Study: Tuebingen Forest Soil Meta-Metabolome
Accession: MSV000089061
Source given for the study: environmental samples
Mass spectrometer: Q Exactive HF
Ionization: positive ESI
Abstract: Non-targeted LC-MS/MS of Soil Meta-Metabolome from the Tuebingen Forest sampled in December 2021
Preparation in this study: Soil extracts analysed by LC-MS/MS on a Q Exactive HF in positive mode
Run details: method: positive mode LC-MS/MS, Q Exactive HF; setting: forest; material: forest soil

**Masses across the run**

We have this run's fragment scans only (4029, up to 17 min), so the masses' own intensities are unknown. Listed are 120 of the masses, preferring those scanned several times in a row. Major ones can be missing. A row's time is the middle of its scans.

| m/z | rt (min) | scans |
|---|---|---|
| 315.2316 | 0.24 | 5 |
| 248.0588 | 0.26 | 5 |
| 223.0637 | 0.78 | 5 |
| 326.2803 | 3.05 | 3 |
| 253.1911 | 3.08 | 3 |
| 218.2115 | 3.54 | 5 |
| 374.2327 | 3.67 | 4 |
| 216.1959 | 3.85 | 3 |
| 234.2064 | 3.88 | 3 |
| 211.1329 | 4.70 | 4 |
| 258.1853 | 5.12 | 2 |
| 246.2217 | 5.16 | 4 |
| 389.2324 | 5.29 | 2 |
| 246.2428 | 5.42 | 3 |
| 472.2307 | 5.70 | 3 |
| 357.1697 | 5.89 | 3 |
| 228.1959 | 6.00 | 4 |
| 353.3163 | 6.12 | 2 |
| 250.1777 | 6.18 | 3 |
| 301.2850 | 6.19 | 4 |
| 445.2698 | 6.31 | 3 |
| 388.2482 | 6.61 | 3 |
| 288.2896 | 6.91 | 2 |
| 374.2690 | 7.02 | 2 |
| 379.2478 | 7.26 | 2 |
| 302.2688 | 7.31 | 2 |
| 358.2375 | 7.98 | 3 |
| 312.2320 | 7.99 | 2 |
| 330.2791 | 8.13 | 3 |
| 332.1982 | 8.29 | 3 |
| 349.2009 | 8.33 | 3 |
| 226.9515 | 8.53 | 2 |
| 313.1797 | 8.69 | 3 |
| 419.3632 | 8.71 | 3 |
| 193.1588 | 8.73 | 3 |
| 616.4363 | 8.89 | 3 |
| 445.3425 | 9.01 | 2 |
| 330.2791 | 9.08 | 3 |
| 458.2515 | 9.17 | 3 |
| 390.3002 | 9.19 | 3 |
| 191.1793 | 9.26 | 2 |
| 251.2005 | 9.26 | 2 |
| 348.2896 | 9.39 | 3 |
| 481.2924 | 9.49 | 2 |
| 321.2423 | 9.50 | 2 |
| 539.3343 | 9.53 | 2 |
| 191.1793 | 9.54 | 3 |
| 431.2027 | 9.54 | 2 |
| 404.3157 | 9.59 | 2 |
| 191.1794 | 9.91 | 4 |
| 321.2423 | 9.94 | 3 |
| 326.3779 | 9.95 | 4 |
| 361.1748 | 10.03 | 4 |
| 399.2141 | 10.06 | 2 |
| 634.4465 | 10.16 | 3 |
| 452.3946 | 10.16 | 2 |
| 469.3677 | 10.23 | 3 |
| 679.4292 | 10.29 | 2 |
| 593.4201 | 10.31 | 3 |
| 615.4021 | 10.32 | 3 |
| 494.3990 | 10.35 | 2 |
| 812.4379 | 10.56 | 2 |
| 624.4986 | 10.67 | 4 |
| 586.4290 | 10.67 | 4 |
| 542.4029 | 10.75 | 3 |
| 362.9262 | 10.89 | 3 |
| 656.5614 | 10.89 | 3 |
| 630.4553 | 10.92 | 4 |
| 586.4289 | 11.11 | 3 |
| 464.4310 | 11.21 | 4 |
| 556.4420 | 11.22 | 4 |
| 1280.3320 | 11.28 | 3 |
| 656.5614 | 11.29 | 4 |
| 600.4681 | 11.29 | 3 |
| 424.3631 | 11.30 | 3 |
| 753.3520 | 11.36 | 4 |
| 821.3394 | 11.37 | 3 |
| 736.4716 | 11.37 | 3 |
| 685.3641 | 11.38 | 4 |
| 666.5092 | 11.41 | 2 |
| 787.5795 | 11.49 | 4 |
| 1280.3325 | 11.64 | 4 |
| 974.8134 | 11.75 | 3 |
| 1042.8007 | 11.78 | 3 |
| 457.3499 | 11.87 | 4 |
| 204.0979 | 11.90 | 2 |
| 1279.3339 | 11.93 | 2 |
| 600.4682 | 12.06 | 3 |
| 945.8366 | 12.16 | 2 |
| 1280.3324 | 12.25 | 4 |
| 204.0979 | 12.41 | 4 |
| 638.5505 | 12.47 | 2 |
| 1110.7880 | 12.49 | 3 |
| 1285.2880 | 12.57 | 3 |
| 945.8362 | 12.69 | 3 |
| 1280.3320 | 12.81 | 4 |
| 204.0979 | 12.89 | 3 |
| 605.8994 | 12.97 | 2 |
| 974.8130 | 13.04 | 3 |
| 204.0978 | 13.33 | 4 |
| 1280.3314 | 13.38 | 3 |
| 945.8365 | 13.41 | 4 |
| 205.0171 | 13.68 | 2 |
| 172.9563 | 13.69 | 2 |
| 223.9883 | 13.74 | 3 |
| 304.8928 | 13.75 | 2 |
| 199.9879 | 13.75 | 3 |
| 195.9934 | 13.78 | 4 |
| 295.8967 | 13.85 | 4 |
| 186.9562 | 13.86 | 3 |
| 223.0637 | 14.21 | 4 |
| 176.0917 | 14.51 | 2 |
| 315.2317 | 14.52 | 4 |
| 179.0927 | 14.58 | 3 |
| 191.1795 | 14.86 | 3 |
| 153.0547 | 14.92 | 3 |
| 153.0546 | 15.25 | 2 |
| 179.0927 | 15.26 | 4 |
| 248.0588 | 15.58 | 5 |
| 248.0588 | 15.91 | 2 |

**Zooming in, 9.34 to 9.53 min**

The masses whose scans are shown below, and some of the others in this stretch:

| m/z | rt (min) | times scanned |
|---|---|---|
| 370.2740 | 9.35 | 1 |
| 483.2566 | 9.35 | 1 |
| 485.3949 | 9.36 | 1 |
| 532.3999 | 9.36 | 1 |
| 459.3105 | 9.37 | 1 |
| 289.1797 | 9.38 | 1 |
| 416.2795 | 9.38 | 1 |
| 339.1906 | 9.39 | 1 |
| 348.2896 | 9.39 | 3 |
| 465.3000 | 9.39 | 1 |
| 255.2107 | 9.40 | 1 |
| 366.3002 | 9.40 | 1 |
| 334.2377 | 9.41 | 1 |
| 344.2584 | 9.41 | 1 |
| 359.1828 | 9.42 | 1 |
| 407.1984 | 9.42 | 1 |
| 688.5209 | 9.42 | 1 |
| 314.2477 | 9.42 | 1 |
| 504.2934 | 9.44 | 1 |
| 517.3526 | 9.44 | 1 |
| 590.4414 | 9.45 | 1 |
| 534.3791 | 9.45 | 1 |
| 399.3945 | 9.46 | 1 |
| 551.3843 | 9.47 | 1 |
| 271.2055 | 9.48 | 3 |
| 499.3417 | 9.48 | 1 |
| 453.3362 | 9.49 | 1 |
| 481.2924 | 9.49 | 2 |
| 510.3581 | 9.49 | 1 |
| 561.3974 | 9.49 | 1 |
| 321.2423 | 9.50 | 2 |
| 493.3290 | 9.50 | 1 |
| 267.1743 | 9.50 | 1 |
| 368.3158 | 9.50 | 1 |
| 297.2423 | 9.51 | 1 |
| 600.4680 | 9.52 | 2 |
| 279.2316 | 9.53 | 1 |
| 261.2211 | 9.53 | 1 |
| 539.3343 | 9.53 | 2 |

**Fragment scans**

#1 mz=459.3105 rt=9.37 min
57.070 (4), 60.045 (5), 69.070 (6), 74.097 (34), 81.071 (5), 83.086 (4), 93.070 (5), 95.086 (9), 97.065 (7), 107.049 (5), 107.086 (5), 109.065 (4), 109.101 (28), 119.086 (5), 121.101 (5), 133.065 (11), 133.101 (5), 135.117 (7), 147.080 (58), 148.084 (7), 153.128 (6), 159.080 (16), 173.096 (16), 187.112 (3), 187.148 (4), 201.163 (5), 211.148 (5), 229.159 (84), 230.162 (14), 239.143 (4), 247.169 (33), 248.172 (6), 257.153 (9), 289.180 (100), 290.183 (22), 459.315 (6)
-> Best ion formula, uncertain: C28H43O5+.
Fragment ions:
- 459.315 = C28H43O5+ precursor
- 289.180 = C18H25O3+ (C10H18O2 lost)
- 257.153 = C17H21O2+
- 247.169 = C16H23O2+
- 229.159 = C16H21O+
- 211.148 = C16H19+
- 201.163 = C15H21+
- 173.096 = C12H13O+
- 159.080 = C11H11O+
- 153.128 = C10H17O+
- 147.080 = C10H11O+
- 135.117 = C10H15+
- 133.065 = C9H9O+
- 119.086 = C9H11+
- 109.101 = C8H13+
- 109.065 = C7H9O+
- 107.086 = C8H11+
- 107.049 = C7H7O+
- 97.065 = C6H9O+
- 95.086 = C7H11+
- 93.070 = C7H9+
- 81.071 = C6H9+
- 69.070 = C5H9+
- 57.070 = C4H9+

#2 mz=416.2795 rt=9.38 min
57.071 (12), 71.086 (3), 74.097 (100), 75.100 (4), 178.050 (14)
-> Best ion formula, uncertain: C25H38NO4+.
Fragment ions:
- 178.050 = C9H8NO3+
- 74.097 = C4H12N+
- 57.071 = C4H9+

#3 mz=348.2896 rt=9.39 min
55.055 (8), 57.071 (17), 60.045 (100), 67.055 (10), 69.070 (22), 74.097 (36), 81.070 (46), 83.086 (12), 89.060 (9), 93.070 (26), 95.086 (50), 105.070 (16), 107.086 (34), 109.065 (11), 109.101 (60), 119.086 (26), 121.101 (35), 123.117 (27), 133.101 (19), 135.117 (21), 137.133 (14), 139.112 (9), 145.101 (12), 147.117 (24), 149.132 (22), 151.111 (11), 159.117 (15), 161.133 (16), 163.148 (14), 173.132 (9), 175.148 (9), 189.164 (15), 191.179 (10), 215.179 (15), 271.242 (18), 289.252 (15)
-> The ion is C22H38NO2+.
Fragment ions:
- 271.242 = C20H31+ (C2H7NO2 lost)
- 191.179 = C14H23+ (C8H15NO2 lost)
- 189.164 = C14H21+ (C8H17NO2 lost)
- 175.148 = C13H19+ (C9H19NO2 lost)
- 173.132 = C13H17+ (C9H21NO2 lost)
- 163.148 = C12H19+ (C10H19NO2 lost)
- 161.133 = C12H17+ (C10H21NO2 lost)
- 159.117 = C12H15+ (C10H23NO2 lost)
- 151.111 = C10H15O+ (C12H23NO lost)
- 149.132 = C11H17+ (C11H21NO2 lost)
- 147.117 = C11H15+
- 145.101 = C11H13+
- 139.112 = C9H15O+
- 137.133 = C10H17+
- 135.117 = C10H15+
- 123.117 = C9H15+
- 119.086 = C9H11+
- 109.101 = C8H13+
- 109.065 = C7H9O+
- 107.086 = C8H11+
- 105.070 = C8H9+
- 95.086 = C7H11+
- 93.070 = C7H9+
- 83.086 = C6H11+
- 81.070 = C6H9+
- 74.097 = C4H12N+
- 69.070 = C5H9+
- 67.055 = C5H7+
- 60.045 = C2H6NO+
- 57.071 = C4H9+
- 55.055 = C4H7+

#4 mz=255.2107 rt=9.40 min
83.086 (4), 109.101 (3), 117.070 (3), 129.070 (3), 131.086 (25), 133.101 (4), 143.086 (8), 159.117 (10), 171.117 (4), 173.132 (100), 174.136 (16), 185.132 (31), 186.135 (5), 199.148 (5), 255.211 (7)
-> The ion is C19H27+.
Ranked candidates:
- 18-Norabieta-8,11,13-trien-4-ol, CC(C)c1ccc2c(c1)CCC1C(C)(O)CCCC21C as [M+H-H2O]+ 38%
- C=C1CCCC2(C)c3ccc(C(C)C)cc3CCC12 as [M+H]+ 17%
- CC1=CCC2(C)c3ccc(C(C)C)cc3CCC2C1 as [M+H]+ 4%
- none of these 41%
Fragment ions:
- 255.211 = C19H27+ precursor
- 199.148 = C15H19+ (C4H8 lost)
- 185.132 = C14H17+ (C5H10 lost)
- 173.132 = C13H17+ (C6H10 lost)
- 171.117 = C13H15+ (C6H12 lost)
- 159.117 = C12H15+ (C7H12 lost)
- 143.086 = C11H11+ (C8H16 lost)
- 131.086 = C10H11+ (C9H16 lost)
- 83.086 = C6H11+ (C13H16 lost)

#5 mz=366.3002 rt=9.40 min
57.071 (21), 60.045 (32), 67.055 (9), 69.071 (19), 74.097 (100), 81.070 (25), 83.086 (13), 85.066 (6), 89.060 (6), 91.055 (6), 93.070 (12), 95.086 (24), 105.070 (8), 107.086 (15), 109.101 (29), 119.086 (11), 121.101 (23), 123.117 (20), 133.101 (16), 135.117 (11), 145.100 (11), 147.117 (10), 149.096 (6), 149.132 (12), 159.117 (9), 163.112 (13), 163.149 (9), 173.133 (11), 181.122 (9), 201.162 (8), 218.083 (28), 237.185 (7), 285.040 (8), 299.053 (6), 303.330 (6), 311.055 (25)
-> The ion is C22H40NO3+.
Fragment ions:
- 237.185 = C15H25O2+ (C7H15NO lost)
- 181.122 = C11H17O2+ (C11H23NO lost)
- 173.133 = C13H17+
- 163.149 = C12H19+
- 163.112 = C11H15O+
- 159.117 = C12H15+
- 149.132 = C11H17+
- 149.096 = C10H13O+
- 147.117 = C11H15+
- 135.117 = C10H15+
- 123.117 = C9H15+
- 119.086 = C9H11+
- 109.101 = C8H13+
- 107.086 = C8H11+
- 105.070 = C8H9+
- 95.086 = C7H11+
- 93.070 = C7H9+
- 91.055 = C7H7+
- 85.066 = C5H9O+
- 83.086 = C6H11+
- 81.070 = C6H9+
- 74.097 = C4H12N+
- 69.071 = C5H9+
- 67.055 = C5H7+
- 60.045 = C2H6NO+
- 57.071 = C4H9+

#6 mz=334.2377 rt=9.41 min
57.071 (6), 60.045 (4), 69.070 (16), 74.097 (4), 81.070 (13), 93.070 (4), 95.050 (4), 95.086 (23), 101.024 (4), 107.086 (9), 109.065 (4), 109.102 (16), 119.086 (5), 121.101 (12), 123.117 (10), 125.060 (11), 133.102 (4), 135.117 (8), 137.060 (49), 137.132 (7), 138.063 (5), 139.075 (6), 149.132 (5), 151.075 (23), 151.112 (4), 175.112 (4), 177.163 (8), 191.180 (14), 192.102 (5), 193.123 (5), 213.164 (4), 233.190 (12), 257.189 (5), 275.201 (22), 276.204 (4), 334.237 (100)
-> The ion is C20H32NO3+.
Fragment ions:
- 334.237 = C20H32NO3+ precursor
- 275.201 = C18H27O2+ (C2H5NO lost)
- 233.190 = C16H25O+ (C4H7NO2 lost)
- 213.164 = C16H21+ (C4H11NO3 lost)
- 193.123 = C12H17O2+ (C8H15NO lost)
- 192.102 = C11H14NO2+ (C9H18O lost)
- 191.180 = C14H23+ (C6H9NO3 lost)
- 177.163 = C13H21+ (C7H11NO3 lost)
- 175.112 = C12H15O+ (C8H17NO2 lost)
- 151.112 = C10H15O+ (C10H17NO2 lost)
- 151.075 = C9H11O2+ (C11H21NO lost)
- 149.132 = C11H17+ (C9H15NO3 lost)
- 139.075 = C8H11O2+ (C12H21NO lost)
- 137.132 = C10H17+ (C10H15NO3 lost)
- 137.060 = C8H9O2+ (C12H23NO lost)
- 135.117 = C10H15+ (C10H17NO3 lost)
- 125.060 = C7H9O2+
- 123.117 = C9H15+
- 119.086 = C9H11+
- 109.102 = C8H13+
- 109.065 = C7H9O+
- 107.086 = C8H11+
- 101.024 = C4H5O3+
- 95.086 = C7H11+
- 95.050 = C6H7O+
- 93.070 = C7H9+
- 81.070 = C6H9+
- 69.070 = C5H9+
- 57.071 = C4H9+

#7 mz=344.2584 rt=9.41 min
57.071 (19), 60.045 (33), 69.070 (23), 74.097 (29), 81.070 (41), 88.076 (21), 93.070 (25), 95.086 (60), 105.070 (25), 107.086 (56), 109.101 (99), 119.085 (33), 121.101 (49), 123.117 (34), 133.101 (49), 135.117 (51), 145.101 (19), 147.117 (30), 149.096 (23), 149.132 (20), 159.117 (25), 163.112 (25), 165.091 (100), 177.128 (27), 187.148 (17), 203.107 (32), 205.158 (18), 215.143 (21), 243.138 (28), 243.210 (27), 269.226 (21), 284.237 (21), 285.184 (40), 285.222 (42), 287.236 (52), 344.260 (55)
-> The ion is C22H34NO2+.
Fragment ions:
- 344.260 = C22H34NO2+ precursor
- 285.222 = C20H29O+ (C2H5NO lost)
- 284.237 = C20H30N+ (C2H4O2 lost)
- 243.210 = C18H27+ (C4H7NO2 lost)
- 243.138 = C16H19O2+ (C6H15N lost)
- 215.143 = C15H19O+ (C7H15NO lost)
- 205.158 = C14H21O+ (C8H13NO lost)
- 203.107 = C13H15O2+ (C9H19N lost)
- 187.148 = C14H19+ (C8H15NO2 lost)
- 177.128 = C12H17O+ (C10H17NO lost)
- 165.091 = C10H13O2+ (C12H21N lost)
- 163.112 = C11H15O+ (C11H19NO lost)
- 159.117 = C12H15+ (C10H19NO2 lost)
- 149.132 = C11H17+ (C11H17NO2 lost)
- 149.096 = C10H13O+ (C12H21NO lost)
- 147.117 = C11H15+ (C11H19NO2 lost)
- 145.101 = C11H13+ (C11H21NO2 lost)
- 135.117 = C10H15+
- 123.117 = C9H15+
- 119.085 = C9H11+
- 109.101 = C8H13+
- 107.086 = C8H11+
- 105.070 = C8H9+
- 95.086 = C7H11+
- 93.070 = C7H9+
- 88.076 = C4H10NO+
- 81.070 = C6H9+
- 74.097 = C4H12N+
- 69.070 = C5H9+
- 60.045 = C2H6NO+
- 57.071 = C4H9+

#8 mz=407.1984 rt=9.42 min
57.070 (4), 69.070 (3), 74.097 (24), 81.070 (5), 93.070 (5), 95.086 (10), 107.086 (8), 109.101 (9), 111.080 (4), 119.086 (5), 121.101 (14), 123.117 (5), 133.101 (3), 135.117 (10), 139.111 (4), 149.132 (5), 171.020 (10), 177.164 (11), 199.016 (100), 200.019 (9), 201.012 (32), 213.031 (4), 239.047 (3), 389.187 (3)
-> Tentatively Ilicicolin C, CC(=CCc1c(O)c(Cl)c(C)c(C=O)c1O)CCC1(C)C(C)CCC(=O)C1C or a related isomer (C23H31ClO4, [M+H]+). Likely class: Organooxygen compounds.
Ranked candidates for C23H31ClO4 [M+H]+:
- Ilicicolin C, CC(=CCc1c(O)c(Cl)c(C)c(C=O)c1O)CCC1(C)C(C)CCC(=O)C1C 19%
- LL-Z1272alpha epoxide, CC(=CCc1c(O)c(Cl)c(C)c(C=O)c1O)CCC=C(C)CCC1OC1(C)C 14%
- C=C1CCC(O)C(C)(C)C1CCC(C)=CCc1c(O)c(Cl)c(C)c(C=O)c1O 10%
- CC(=CCc1c(O)c(Cl)c(C)c(C=O)c1O)CCC1(C)CCC(C)C(=O)C1C 9%
- none of these 48%
Fragment ions:
- 213.031 = C10H10ClO3+ (C13H22O lost)
- 199.016 = C9H8ClO3+
- 177.164 = C13H21+
- 171.020 = C8H8ClO2+
- 149.132 = C11H17+
- 135.117 = C10H15+
- 123.117 = C9H15+
- 119.086 = C9H11+
- 109.101 = C8H13+
- 107.086 = C8H11+
- 95.086 = C7H11+
- 93.070 = C7H9+
- 81.070 = C6H9+

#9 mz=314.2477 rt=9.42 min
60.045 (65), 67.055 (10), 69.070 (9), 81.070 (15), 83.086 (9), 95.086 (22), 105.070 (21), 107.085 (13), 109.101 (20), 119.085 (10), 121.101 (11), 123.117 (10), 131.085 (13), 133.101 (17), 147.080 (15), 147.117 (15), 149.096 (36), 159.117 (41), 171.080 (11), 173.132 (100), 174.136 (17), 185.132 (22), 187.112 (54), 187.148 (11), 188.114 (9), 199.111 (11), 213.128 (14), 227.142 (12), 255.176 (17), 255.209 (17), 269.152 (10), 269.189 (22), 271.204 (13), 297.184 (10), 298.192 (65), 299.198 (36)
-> Ion C21H32NO+, likely [M+H]+ of C21H31NO; structure open.
Ranked candidates for C21H31NO [M+H]+:
- CC(C)c1ccc2c(c1)CCC1C(C)(CNC=O)CCCC21C 7%
- CC(=O)NC1(C)CCCC2(C)c3ccc(C(C)C)cc3CCC12 (in silico) 4%
- none of these 89%
Fragment ions:
- 213.128 = C15H17O+ (C6H15N lost)
- 187.148 = C14H19+ (C7H13NO lost)
- 187.112 = C13H15O+ (C8H17N lost)
- 185.132 = C14H17+ (C7H15NO lost)
- 173.132 = C13H17+ (C8H15NO lost)
- 159.117 = C12H15+ (C9H17NO lost)
- 149.096 = C10H13O+ (C11H19N lost)
- 147.117 = C11H15+ (C10H17NO lost)
- 147.080 = C10H11O+ (C11H21N lost)
- 131.085 = C10H11+ (C11H21NO lost)
- 123.117 = C9H15+ (C12H17NO lost)
- 119.085 = C9H11+ (C12H21NO lost)
- 109.101 = C8H13+
- 107.085 = C8H11+
- 105.070 = C8H9+
- 95.086 = C7H11+
- 83.086 = C6H11+
- 81.070 = C6H9+
- 69.070 = C5H9+
- 67.055 = C5H7+
- 60.045 = C2H6NO+

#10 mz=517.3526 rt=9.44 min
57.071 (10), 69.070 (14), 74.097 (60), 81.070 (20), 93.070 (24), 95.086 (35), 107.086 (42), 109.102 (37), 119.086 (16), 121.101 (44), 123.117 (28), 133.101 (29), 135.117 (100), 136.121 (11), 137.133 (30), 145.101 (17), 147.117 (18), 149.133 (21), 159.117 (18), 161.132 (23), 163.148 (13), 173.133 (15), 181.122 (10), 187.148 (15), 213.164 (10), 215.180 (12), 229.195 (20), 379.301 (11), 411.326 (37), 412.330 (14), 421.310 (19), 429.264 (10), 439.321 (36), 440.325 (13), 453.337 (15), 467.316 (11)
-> Ion C31H49O6+, likely [M+H]+ of C31H48O6; structure open.
Fragment ions:
- 467.316 = C30H43O4+
- 453.337 = C30H45O3+ (CH2O2 + H2O lost)
- 439.321 = C29H43O3+ (C2H6O3 lost)
- 429.264 = C26H37O5+ (C5H12O lost)
- 421.310 = C29H41O2+
- 411.326 = C28H43O2+ (C3H6O4 lost)
- 379.301 = C27H39O+ (C4H10O5 lost)
- 229.195 = C17H25+
- 215.180 = C16H23+
- 213.164 = C16H21+
- 187.148 = C14H19+
- 181.122 = C11H17O2+
- 173.133 = C13H17+
- 163.148 = C12H19+
- 161.132 = C12H17+
- 159.117 = C12H15+
- 149.133 = C11H17+
- 147.117 = C11H15+
- 145.101 = C11H13+
- 137.133 = C10H17+
- 135.117 = C10H15+
- 123.117 = C9H15+
- 119.086 = C9H11+
- 109.102 = C8H13+
- 107.086 = C8H11+
- 95.086 = C7H11+
- 93.070 = C7H9+
- 81.070 = C6H9+
- 69.070 = C5H9+
- 57.071 = C4H9+

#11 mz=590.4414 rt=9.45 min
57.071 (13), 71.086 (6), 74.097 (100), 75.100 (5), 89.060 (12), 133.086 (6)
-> Best ion formula, uncertain: C35H60NO6+.
Fragment ions:
- 74.097 = C4H12N+
- 71.086 = C5H11+
- 57.071 = C4H9+

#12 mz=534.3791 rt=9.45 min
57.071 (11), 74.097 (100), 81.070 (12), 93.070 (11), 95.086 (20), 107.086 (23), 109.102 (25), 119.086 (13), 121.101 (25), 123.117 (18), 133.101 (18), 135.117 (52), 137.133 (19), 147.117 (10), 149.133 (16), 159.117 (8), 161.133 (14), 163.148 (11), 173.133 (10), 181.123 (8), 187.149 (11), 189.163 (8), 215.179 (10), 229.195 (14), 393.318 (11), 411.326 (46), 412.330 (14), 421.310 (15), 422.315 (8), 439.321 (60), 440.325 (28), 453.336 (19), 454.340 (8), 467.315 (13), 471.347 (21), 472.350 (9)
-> Elutes with scan 10, and the two masses fit one molecule, C31H48O6, as [M+H]+ there and [M+NH4]+ here. So this ion is probably C31H52NO6+.
Fragment ions:
- 471.347 = C30H47O4+ (CH5NO2 lost)
- 453.336 = C30H45O3+
- 439.321 = C29H43O3+
- 411.326 = C28H43O2+ (C3H9NO4 lost)
- 229.195 = C17H25+
- 215.179 = C16H23+
- 187.149 = C14H19+
- 181.123 = C11H17O2+
- 173.133 = C13H17+
- 163.148 = C12H19+
- 161.133 = C12H17+
- 159.117 = C12H15+
- 149.133 = C11H17+
- 147.117 = C11H15+
- 137.133 = C10H17+
- 135.117 = C10H15+
- 123.117 = C9H15+
- 119.086 = C9H11+
- 109.102 = C8H13+
- 107.086 = C8H11+
- 95.086 = C7H11+
- 93.070 = C7H9+
- 81.070 = C6H9+
- 57.071 = C4H9+

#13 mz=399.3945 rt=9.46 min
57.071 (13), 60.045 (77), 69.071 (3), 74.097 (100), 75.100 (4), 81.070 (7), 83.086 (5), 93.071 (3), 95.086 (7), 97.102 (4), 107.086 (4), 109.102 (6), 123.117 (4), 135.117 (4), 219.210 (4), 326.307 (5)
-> Fragments with one fitting formula: 109.102 C8H13+, 95.086 C7H11+, 83.086 C6H11+, 81.070 C6H9+, 74.097 C4H12N+.

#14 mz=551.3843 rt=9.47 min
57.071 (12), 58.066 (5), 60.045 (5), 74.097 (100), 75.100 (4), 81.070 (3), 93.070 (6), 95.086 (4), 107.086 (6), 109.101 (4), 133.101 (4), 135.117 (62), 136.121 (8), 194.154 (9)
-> Fragments with one fitting formula: 135.117 C10H15+, 107.086 C8H11+, 93.070 C7H9+, 74.097 C4H12N+. Tentative formulas, best first: C34H51N2O4+ 0.41.

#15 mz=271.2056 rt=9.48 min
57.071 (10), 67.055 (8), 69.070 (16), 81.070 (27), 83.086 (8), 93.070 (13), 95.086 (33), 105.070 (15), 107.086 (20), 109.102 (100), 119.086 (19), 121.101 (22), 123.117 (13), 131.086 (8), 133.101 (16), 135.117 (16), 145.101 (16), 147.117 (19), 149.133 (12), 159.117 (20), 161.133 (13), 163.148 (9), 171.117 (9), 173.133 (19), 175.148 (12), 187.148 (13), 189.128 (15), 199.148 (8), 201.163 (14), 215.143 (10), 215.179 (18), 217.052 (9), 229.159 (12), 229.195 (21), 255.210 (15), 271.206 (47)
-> The ion is C19H27O+.
Fragment ions:
- 271.206 = C19H27O+ precursor
- 229.195 = C17H25+ (C2H2O lost)
- 229.159 = C16H21O+ (C3H6 lost)
- 215.179 = C16H23+ (C3H4O lost)
- 215.143 = C15H19O+ (C4H8 lost)
- 199.148 = C15H19+ (C4H8O lost)
- 189.128 = C13H17O+ (C6H10 lost)
- 187.148 = C14H19+ (C5H8O lost)
- 175.148 = C13H19+ (C6H8O lost)
- 173.133 = C13H17+ (C6H10O lost)
- 171.117 = C13H15+ (C6H12O lost)
- 163.148 = C12H19+ (C7H8O lost)
- 161.133 = C12H17+ (C7H10O lost)
- 159.117 = C12H15+ (C7H12O lost)
- 149.133 = C11H17+ (C8H10O lost)
- 147.117 = C11H15+ (C8H12O lost)
- 145.101 = C11H13+ (C8H14O lost)
- 135.117 = C10H15+ (C9H12O lost)
- 131.086 = C10H11+ (C9H16O lost)
- 123.117 = C9H15+ (C10H12O lost)
- 119.086 = C9H11+ (C10H16O lost)
- 109.102 = C8H13+ (C11H14O lost)
- 107.086 = C8H11+ (C11H16O lost)
- 105.070 = C8H9+ (C11H18O lost)
- 95.086 = C7H11+ (C12H16O lost)
- 93.070 = C7H9+ (C12H18O lost)
- 83.086 = C6H11+ (C13H16O lost)
- 81.070 = C6H9+ (C13H18O lost)
- 69.070 = C5H9+
- 67.055 = C5H7+
- 57.071 = C4H9+

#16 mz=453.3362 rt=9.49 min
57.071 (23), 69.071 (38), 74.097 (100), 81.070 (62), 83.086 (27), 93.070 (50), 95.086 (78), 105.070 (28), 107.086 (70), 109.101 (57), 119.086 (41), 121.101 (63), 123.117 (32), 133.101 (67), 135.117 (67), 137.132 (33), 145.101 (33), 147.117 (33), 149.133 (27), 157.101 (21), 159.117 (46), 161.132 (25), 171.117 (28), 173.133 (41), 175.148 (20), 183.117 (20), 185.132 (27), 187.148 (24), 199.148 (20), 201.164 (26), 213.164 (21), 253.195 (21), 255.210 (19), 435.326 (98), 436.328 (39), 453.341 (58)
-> Mass differences fit H2O to 435.326. Fragments with one fitting formula: 173.133 C13H17+, 161.132 C12H17+, 159.117 C12H15+, 157.101 C12H13+, 149.133 C11H17+, 147.117 C11H15+, 137.132 C10H17+, 135.117 C10H15+, 123.117 C9H15+, 119.086 C9H11+, 109.101 C8H13+, 107.086 C8H11+, 105.070 C8H9+, 95.086 C7H11+, 93.070 C7H9+, 83.086 C6H11+, 81.070 C6H9+, 74.097 C4H12N+.

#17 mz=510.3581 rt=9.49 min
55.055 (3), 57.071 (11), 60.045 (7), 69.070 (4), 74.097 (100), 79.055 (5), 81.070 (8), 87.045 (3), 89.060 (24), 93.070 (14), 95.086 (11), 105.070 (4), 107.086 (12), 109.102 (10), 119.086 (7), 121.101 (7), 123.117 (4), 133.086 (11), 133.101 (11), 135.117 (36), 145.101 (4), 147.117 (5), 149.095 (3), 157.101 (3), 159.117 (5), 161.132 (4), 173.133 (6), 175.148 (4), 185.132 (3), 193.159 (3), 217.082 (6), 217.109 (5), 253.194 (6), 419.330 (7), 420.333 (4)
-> The ion is C32H48NO4+. This ion alone may not settle the call.
Fragment ions:
- 173.133 = C13H17+
- 159.117 = C12H15+
- 147.117 = C11H15+
- 135.117 = C10H15+
- 119.086 = C9H11+
- 109.102 = C8H13+
- 107.086 = C8H11+
- 95.086 = C7H11+
- 93.070 = C7H9+
- 81.070 = C6H9+
- 79.055 = C6H7+
- 74.097 = C4H12N+
- 60.045 = C2H6NO+
- 57.071 = C4H9+

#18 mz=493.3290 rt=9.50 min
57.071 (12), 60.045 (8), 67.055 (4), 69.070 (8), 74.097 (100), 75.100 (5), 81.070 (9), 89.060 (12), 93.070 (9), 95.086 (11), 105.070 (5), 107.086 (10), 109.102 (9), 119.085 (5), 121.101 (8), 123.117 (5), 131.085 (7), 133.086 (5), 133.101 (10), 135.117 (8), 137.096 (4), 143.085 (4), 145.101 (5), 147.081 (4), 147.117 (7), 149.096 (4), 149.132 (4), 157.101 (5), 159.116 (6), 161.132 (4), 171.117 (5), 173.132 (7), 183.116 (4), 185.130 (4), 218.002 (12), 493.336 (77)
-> Fragments with one fitting formula: 145.101 C11H13+, 135.117 C10H15+, 123.117 C9H15+, 109.102 C8H13+, 107.086 C8H11+, 105.070 C8H9+, 95.086 C7H11+, 93.070 C7H9+, 89.060 C4H9O2+, 81.070 C6H9+, 74.097 C4H12N+, 69.070 C5H9+, 60.045 C2H6NO+.

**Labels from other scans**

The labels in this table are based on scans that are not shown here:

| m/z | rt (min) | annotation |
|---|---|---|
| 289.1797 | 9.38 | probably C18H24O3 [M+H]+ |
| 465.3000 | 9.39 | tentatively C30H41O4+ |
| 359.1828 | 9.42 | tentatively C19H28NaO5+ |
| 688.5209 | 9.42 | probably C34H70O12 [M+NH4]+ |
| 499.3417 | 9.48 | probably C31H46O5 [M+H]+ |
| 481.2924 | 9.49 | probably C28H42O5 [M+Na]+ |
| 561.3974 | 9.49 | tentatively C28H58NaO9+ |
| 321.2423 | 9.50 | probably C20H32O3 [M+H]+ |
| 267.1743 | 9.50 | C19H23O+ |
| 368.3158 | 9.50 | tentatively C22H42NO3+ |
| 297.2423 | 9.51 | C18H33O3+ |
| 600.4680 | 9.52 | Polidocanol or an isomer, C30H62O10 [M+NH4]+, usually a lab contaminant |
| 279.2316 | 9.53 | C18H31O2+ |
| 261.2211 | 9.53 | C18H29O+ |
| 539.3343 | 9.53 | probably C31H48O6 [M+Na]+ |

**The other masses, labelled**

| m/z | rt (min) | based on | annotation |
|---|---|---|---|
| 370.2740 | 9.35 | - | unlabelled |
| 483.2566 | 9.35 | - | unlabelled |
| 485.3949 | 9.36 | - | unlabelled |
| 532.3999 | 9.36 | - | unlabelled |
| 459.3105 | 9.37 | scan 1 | tentatively C28H43O5+ |
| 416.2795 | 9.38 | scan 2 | tentatively C25H38NO4+ |
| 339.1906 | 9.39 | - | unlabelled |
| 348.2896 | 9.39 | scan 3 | C22H38NO2+ |
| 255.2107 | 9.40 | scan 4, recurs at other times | C19H27+ (perhaps background, or a peak's tail) |
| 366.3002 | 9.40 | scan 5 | C22H40NO3+ |
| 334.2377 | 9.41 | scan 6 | C20H32NO3+ |
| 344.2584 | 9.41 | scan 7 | C22H34NO2+ |
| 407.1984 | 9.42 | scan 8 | tentatively Ilicicolin C or an isomer, C23H31ClO4 [M+H]+ |
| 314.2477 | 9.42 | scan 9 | probably C21H31NO [M+H]+ |
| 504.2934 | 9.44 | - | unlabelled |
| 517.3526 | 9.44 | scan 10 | probably C31H48O6 [M+H]+ |
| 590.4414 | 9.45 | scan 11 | tentatively C35H60NO6+ |
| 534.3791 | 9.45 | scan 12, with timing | probably [M+NH4]+ of the molecule that gives 517.3526 (C31H48O6) |
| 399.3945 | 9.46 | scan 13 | unlabelled |
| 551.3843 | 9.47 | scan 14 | unlabelled |
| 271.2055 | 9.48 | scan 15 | C19H27O+ |
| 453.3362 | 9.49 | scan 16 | unlabelled |
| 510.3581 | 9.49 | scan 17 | probably C32H48NO4+ |
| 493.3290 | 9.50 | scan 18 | unlabelled |

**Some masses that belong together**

- At 9.44 min, 2 masses probably come from one molecule, C31H48O6: 517.3526 [M+H]+ and 534.3791 [M+NH4]+.